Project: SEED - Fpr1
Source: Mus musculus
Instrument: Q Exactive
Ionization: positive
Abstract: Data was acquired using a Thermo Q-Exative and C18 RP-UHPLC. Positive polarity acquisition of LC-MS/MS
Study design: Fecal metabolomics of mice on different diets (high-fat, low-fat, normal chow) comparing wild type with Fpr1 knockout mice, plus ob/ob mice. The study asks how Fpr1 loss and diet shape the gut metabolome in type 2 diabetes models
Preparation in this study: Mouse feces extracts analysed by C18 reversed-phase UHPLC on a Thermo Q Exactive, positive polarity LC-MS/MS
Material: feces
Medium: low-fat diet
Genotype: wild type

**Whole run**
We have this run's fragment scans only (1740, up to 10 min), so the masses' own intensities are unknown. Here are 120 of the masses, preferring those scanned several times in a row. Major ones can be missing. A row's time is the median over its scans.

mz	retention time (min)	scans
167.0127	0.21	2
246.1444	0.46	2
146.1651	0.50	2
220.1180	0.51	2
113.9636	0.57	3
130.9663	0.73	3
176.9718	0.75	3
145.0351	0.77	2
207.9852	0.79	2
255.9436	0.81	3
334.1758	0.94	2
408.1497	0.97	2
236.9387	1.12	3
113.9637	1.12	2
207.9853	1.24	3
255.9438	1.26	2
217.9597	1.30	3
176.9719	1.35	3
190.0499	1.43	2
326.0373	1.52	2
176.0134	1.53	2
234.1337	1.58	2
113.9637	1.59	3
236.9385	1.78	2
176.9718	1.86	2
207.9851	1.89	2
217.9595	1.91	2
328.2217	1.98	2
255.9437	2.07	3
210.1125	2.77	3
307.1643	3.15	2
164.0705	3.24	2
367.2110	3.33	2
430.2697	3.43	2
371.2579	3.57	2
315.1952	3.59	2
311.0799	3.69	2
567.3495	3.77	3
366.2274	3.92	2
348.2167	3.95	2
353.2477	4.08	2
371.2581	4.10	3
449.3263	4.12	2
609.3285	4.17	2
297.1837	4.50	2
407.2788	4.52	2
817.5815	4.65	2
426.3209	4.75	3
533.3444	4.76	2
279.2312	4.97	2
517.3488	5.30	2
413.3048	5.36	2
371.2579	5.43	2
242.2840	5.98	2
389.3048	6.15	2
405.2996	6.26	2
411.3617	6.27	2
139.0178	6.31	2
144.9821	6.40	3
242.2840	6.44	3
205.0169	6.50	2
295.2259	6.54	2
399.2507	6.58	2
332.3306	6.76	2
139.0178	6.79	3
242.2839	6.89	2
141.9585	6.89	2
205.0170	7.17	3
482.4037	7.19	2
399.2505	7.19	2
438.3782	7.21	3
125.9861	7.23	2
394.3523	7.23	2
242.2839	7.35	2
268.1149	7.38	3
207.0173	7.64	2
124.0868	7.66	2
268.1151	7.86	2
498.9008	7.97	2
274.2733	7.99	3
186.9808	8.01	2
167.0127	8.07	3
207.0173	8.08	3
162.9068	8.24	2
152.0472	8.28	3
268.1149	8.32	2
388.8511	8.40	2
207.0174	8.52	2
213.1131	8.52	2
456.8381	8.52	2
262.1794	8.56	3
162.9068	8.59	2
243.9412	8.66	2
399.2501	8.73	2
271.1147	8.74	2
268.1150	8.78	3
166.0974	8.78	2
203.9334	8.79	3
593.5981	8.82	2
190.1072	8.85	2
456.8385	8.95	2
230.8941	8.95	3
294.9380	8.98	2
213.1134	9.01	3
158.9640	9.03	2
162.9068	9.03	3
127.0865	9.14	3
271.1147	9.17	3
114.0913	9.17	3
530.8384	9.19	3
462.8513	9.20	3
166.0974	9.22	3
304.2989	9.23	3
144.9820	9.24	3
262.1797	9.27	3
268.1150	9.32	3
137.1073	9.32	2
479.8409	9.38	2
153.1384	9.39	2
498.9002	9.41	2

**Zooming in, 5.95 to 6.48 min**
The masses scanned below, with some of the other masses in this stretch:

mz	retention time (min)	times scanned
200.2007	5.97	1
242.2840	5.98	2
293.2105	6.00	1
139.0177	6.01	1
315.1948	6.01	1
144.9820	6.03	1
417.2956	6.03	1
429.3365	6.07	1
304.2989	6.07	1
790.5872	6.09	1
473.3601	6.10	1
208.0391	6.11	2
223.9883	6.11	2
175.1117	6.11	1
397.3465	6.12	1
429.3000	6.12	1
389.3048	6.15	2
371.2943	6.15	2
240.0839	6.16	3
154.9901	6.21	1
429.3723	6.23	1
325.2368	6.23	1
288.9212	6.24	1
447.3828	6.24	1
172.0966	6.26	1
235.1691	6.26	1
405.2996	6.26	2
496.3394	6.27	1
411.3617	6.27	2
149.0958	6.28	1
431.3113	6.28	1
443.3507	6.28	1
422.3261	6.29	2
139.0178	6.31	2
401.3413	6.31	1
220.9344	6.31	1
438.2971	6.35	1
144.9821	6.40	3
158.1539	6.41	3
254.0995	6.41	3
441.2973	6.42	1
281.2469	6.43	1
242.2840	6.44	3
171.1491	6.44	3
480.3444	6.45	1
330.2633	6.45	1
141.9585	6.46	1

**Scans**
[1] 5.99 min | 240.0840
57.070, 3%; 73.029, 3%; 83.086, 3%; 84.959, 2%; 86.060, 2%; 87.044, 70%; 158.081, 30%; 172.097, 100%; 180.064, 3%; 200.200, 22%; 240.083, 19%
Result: Ion formula probably C9H15NNaO5+. This ion alone may not settle the call.

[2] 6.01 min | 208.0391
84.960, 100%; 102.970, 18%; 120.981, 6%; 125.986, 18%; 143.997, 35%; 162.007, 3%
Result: Probably not a sample metabolite as such: calcium adduct ion, CaC7H10N3O2+.

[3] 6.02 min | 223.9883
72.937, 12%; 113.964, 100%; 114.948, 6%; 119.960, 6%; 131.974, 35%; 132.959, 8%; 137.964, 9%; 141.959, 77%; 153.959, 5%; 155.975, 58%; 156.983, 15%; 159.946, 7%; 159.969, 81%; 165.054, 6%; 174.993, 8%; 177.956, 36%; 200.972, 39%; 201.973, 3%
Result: Reads as inorganic or metal-containing ion.

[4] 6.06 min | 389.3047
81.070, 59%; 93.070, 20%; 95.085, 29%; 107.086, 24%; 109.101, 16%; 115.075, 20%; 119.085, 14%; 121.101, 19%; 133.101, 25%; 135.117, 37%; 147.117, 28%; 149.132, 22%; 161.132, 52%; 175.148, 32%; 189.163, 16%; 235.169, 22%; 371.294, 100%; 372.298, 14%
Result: The ion is C25H41O3+. Likely class: Steroids and steroid derivatives.

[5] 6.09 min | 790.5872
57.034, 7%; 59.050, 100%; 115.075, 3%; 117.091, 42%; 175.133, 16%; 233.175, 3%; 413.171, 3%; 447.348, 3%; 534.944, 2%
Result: Likely CC(O)COC(C)COC(C)COC(C)COC(C)COC(C)COC(C)COC(C)COC(C)COC(C)COC(C)COC(C)COC(C)CO (C39H80O14, [M+NH4]+). Likely class: Organooxygen compounds.
Ranked candidates for C39H80O14 [M+NH4]+:
CC(O)COC(C)COC(C)COC(C)COC(C)COC(C)COC(C)COC(C)COC(C)COC(C)COC(C)COC(C)COC(C)CO, p=0.77
not listed, p=0.23

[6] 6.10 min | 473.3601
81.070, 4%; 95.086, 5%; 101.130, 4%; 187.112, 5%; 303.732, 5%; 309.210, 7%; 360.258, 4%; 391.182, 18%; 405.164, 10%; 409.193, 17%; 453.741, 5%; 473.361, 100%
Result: Ion formula probably C30H49O4+. A better scan would help confirm this.

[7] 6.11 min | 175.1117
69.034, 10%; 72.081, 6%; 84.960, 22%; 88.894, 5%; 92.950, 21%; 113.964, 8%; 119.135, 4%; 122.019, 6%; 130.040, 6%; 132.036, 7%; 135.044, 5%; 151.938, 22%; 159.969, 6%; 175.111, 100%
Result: Small ions: 69.034 C4H5O+.

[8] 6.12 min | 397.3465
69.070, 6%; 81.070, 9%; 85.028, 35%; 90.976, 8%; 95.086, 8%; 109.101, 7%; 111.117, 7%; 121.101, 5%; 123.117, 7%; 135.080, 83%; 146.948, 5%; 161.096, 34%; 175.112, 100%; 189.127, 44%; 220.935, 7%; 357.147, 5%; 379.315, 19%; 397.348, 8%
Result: The ion is C28H45O+. A better scan would help confirm this.
Ranked candidates:
CC(C)=CCCC(C)CCCC(C)=CCCC1(C)CCc2cc(C)cc(C)c2O1 as [M+H]+, p=0.12
CC(=CCCC1(C)CCc2cc(O)c(C)c(C)c2O1)CCCC(C)CCCC(C)C as [M+H-H2O]+, p=0.04
not listed, p=0.84

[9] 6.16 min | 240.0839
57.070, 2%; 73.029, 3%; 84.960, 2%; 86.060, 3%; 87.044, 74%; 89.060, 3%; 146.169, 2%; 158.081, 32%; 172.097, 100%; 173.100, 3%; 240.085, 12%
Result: Likely formula C9H15NO5 ([M+Na]+, ion C9H15NNaO5+). This ion alone may not settle the call.

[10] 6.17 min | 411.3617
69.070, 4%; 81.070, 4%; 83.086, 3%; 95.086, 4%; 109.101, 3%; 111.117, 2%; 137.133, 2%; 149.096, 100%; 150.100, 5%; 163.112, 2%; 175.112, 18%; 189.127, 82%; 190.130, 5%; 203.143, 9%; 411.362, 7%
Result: [M+H]+ of C29H46O; a weak lead is CC(C)=CCCC(C)CCCC(C)=CCCC1(C)CCc2cc(C)c(C)c(C)c2O1 or something close to it. Likely class: Prenol lipids.
Ranked candidates:
CC(C)=CCCC(C)CCCC(C)=CCCC1(C)CCc2cc(C)c(C)c(C)c2O1 as [M+H]+, p=0.09
CC(C)=CCCC(C)CCCC(C)CCCC1(C)CCc2c(C)c(O)c(C)c(C)c2O1 as [M+H-H2O]+, p=0.06
CC(C)=CCCC(C)CCCC(C)=CCCC1(C)CCc2c(C)cc(C)c(C)c2O1 as [M+H]+ (in silico), p=0.03
not listed, p=0.82

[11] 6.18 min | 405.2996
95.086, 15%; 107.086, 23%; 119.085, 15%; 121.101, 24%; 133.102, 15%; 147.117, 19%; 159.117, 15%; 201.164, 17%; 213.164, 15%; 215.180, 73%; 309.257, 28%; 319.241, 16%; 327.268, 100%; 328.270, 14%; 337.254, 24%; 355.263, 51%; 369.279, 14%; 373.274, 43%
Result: Level 3: C25H40O4 | [M+H]+ | methyl (3alpha)-3-hydroxy-12-oxocholan-24-oate or isomer | C12CCC(C(C)CCC(=O)OC)C1(C)C(=O)CC1C2CCC2CC(O)CCC21C. Class: Steroids and steroid derivatives.

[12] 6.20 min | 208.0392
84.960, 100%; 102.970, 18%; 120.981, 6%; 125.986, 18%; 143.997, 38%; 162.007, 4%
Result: Probably not a sample metabolite as such: calcium adduct ion, CaC7H10N3O2+.

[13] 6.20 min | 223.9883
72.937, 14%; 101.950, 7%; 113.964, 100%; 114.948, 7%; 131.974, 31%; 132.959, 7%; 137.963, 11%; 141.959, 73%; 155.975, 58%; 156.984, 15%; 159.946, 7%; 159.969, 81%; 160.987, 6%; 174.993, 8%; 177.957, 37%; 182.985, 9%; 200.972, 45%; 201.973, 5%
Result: Reads as inorganic or metal-containing ion.

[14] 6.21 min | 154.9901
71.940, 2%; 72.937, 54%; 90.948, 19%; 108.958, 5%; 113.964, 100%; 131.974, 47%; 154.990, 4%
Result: Reads as inorganic or metal-containing ion.

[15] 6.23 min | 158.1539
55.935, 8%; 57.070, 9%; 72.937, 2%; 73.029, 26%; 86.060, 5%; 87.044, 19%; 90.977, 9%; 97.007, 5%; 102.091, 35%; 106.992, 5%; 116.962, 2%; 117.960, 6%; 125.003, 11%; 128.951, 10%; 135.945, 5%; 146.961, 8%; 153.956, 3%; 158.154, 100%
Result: Losses from the precursor: C4H8 to 102.091. Likely formula C9H19NO ([M+H]+, ion C9H20NO+).

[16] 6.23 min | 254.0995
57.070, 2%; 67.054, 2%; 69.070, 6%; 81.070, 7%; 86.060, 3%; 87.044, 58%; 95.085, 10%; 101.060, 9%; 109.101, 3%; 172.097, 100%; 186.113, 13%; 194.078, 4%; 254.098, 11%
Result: [M+Na]+ of C10H17NO5; best candidate, uncertain: 2-[acetyl(2-acetyloxyethyl)amino]ethyl acetate, CC(=O)OCCN(CCOC(C)=O)C(C)=O. Likely class: Carboxylic acids and derivatives.
Ranked candidates for C10H17NO5 [M+Na]+:
2-[acetyl(2-acetyloxyethyl)amino]ethyl acetate, CC(=O)OCCN(CCOC(C)=O)C(C)=O, p=0.64
not listed, p=0.36

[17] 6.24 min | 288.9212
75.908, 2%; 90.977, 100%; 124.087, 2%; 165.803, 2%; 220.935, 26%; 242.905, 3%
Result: Reads as inorganic or metal-containing ion.

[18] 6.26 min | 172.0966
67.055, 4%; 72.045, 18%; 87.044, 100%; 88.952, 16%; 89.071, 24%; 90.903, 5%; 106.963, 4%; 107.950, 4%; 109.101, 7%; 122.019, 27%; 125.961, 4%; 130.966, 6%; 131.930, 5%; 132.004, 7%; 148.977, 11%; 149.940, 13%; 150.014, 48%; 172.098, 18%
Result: Ion formula probably C8H14NO3+.

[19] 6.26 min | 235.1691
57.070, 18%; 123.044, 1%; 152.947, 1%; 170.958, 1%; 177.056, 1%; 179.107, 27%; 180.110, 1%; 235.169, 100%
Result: Losses from the precursor: C4H8 to 179.107. Likely 3,5-Ditert-butyl-4-hydroxybenzaldehyde, CC(C)(C)c1cc(C=O)cc(C(C)(C)C)c1O (C15H22O2, [M+H]+).
Ranked candidates for C15H22O2 [M+H]+:
3,5-Ditert-butyl-4-hydroxybenzaldehyde, CC(C)(C)c1cc(C=O)cc(C(C)(C)C)c1O, p=0.88
3,5-Di-tert-butylsalicylaldehyde, CC(C)(C)c1cc(C=O)c(O)c(C(C)(C)C)c1, p=0.06
not listed, p=0.06

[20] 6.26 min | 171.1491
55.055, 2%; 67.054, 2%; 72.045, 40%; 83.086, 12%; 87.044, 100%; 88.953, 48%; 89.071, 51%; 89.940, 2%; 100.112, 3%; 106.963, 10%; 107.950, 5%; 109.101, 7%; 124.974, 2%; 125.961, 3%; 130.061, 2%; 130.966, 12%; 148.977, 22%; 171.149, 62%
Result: Likely formula C9H18N2O ([M+H]+, ion C9H19N2O+). Much of the strong signal is not assigned to this ion.

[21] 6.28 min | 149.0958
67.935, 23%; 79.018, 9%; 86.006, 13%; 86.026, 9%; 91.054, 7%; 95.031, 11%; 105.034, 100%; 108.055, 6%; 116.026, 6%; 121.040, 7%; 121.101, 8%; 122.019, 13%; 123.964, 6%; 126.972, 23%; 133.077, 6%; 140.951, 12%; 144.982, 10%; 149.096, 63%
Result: The ion is C10H13O+. May be an in-source fragment.

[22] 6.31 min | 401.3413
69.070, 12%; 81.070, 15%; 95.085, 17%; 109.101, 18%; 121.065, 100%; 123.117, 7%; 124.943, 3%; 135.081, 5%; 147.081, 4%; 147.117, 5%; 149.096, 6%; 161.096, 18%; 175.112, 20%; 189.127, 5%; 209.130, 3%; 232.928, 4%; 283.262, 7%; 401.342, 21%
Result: Ion formula probably C27H45O2+.
Ranked candidates for C27H44O2 [M+H]+:
astrogorgiadiol B, Cc1ccc(O)cc1CCC1C(O)CCC2(C)C(C(C)CCCC(C)C)CCC12, p=0.14
not listed, p=0.86

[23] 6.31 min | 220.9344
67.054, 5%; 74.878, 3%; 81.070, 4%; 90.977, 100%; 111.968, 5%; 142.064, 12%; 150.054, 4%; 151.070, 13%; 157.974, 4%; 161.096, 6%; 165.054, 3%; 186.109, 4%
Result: No annotation.

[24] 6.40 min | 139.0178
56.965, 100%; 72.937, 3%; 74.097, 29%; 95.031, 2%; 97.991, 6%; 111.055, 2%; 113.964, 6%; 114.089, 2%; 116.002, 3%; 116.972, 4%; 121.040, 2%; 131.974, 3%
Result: Reads as inorganic or metal-containing ion.

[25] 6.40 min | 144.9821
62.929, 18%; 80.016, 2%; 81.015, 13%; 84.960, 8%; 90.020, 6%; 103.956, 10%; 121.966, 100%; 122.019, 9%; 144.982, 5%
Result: Reads as inorganic or metal-containing ion.

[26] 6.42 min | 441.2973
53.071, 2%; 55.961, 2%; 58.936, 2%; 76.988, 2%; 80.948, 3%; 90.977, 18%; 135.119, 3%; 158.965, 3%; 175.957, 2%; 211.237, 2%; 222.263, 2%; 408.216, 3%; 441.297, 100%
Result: Ion formula probably C26H42NaO4+. This ion alone may not settle the call.

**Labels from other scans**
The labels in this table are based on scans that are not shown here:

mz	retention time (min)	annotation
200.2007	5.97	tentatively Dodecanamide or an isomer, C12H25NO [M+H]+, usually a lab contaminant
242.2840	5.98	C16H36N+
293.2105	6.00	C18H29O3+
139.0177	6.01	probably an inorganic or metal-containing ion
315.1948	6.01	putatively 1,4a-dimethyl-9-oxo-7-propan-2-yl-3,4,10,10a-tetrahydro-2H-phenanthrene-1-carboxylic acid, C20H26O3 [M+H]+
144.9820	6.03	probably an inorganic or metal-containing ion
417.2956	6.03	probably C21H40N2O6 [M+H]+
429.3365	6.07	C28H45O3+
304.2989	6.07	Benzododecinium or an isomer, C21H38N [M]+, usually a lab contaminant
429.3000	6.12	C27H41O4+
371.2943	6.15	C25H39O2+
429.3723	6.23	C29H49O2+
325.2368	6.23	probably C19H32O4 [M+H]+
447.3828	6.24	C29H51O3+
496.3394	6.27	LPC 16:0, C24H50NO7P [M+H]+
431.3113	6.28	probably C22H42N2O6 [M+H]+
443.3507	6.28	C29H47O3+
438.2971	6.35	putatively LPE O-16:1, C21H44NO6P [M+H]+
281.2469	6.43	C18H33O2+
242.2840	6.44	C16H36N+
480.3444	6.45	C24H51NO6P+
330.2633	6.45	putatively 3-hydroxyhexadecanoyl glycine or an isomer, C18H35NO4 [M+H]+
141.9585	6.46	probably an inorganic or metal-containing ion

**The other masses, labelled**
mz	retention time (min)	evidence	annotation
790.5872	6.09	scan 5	likely CC(O)COC(C)COC(C)COC(C)COC(C)COC(C)COC(C)COC(C)COC(C)COC(C)COC(C)COC(C)COC(C)CO, C39H80O14 [M+NH4]+, usually a lab contaminant
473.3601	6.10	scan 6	tentatively C30H49O4+
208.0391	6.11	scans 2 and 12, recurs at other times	probably a calcium adduct ion (perhaps background, or a peak's tail)
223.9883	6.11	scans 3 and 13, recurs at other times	probably an inorganic or metal-containing ion (perhaps background, or a peak's tail)
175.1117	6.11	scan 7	not assigned
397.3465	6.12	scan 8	probably C28H45O+
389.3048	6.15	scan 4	C25H41O3+
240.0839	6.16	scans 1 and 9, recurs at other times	probably C9H15NO5 [M+Na]+ (perhaps background, or a peak's tail)
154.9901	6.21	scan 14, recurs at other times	probably an inorganic or metal-containing ion (perhaps background, or a peak's tail)
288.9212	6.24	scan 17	probably an inorganic or metal-containing ion
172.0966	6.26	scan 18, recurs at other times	tentatively C8H14NO3+ (perhaps background, or a peak's tail)
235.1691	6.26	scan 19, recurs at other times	likely 3,5-Ditert-butyl-4-hydroxybenzaldehyde, C15H22O2 [M+H]+, usually a lab contaminant (perhaps background, or a peak's tail)
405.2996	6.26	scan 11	tentatively methyl (3alpha)-3-hydroxy-12-oxocholan-24-oate or an isomer, C25H40O4 [M+H]+
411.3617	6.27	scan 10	tentatively CC(C)=CCCC(C)CCCC(C)=CCCC1(C)CCc2cc(C)c(C)c(C)c2O1 or an isomer, C29H46O [M+H]+
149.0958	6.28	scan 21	probably C10H13O+
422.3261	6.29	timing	probably [M+NH4]+ of the molecule that gives 405.2996 (C25H40O4)
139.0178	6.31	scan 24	probably an inorganic or metal-containing ion
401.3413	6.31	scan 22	tentatively C27H45O2+
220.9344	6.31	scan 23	not assigned
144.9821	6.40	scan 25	probably an inorganic or metal-containing ion
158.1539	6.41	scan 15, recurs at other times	probably C9H19NO [M+H]+ (perhaps background, or a peak's tail)
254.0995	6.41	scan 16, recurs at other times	tentatively 2-[acetyl(2-acetyloxyethyl)amino]ethyl acetate, C10H17NO5 [M+Na]+, usually a lab contaminant (perhaps background, or a peak's tail)
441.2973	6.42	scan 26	tentatively C26H42NaO4+
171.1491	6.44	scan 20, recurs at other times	probably C9H18N2O [M+H]+ (the spectrum may be mixed) (perhaps background, or a peak's tail)

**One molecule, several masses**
- At 6.26 min, 2 masses probably come from one molecule, tentatively methyl (3alpha)-3-hydroxy-12-oxocholan-24-oate or an isomer (C25H40O4): 405.2996 [M+H]+ and 422.3261 [M+NH4]+.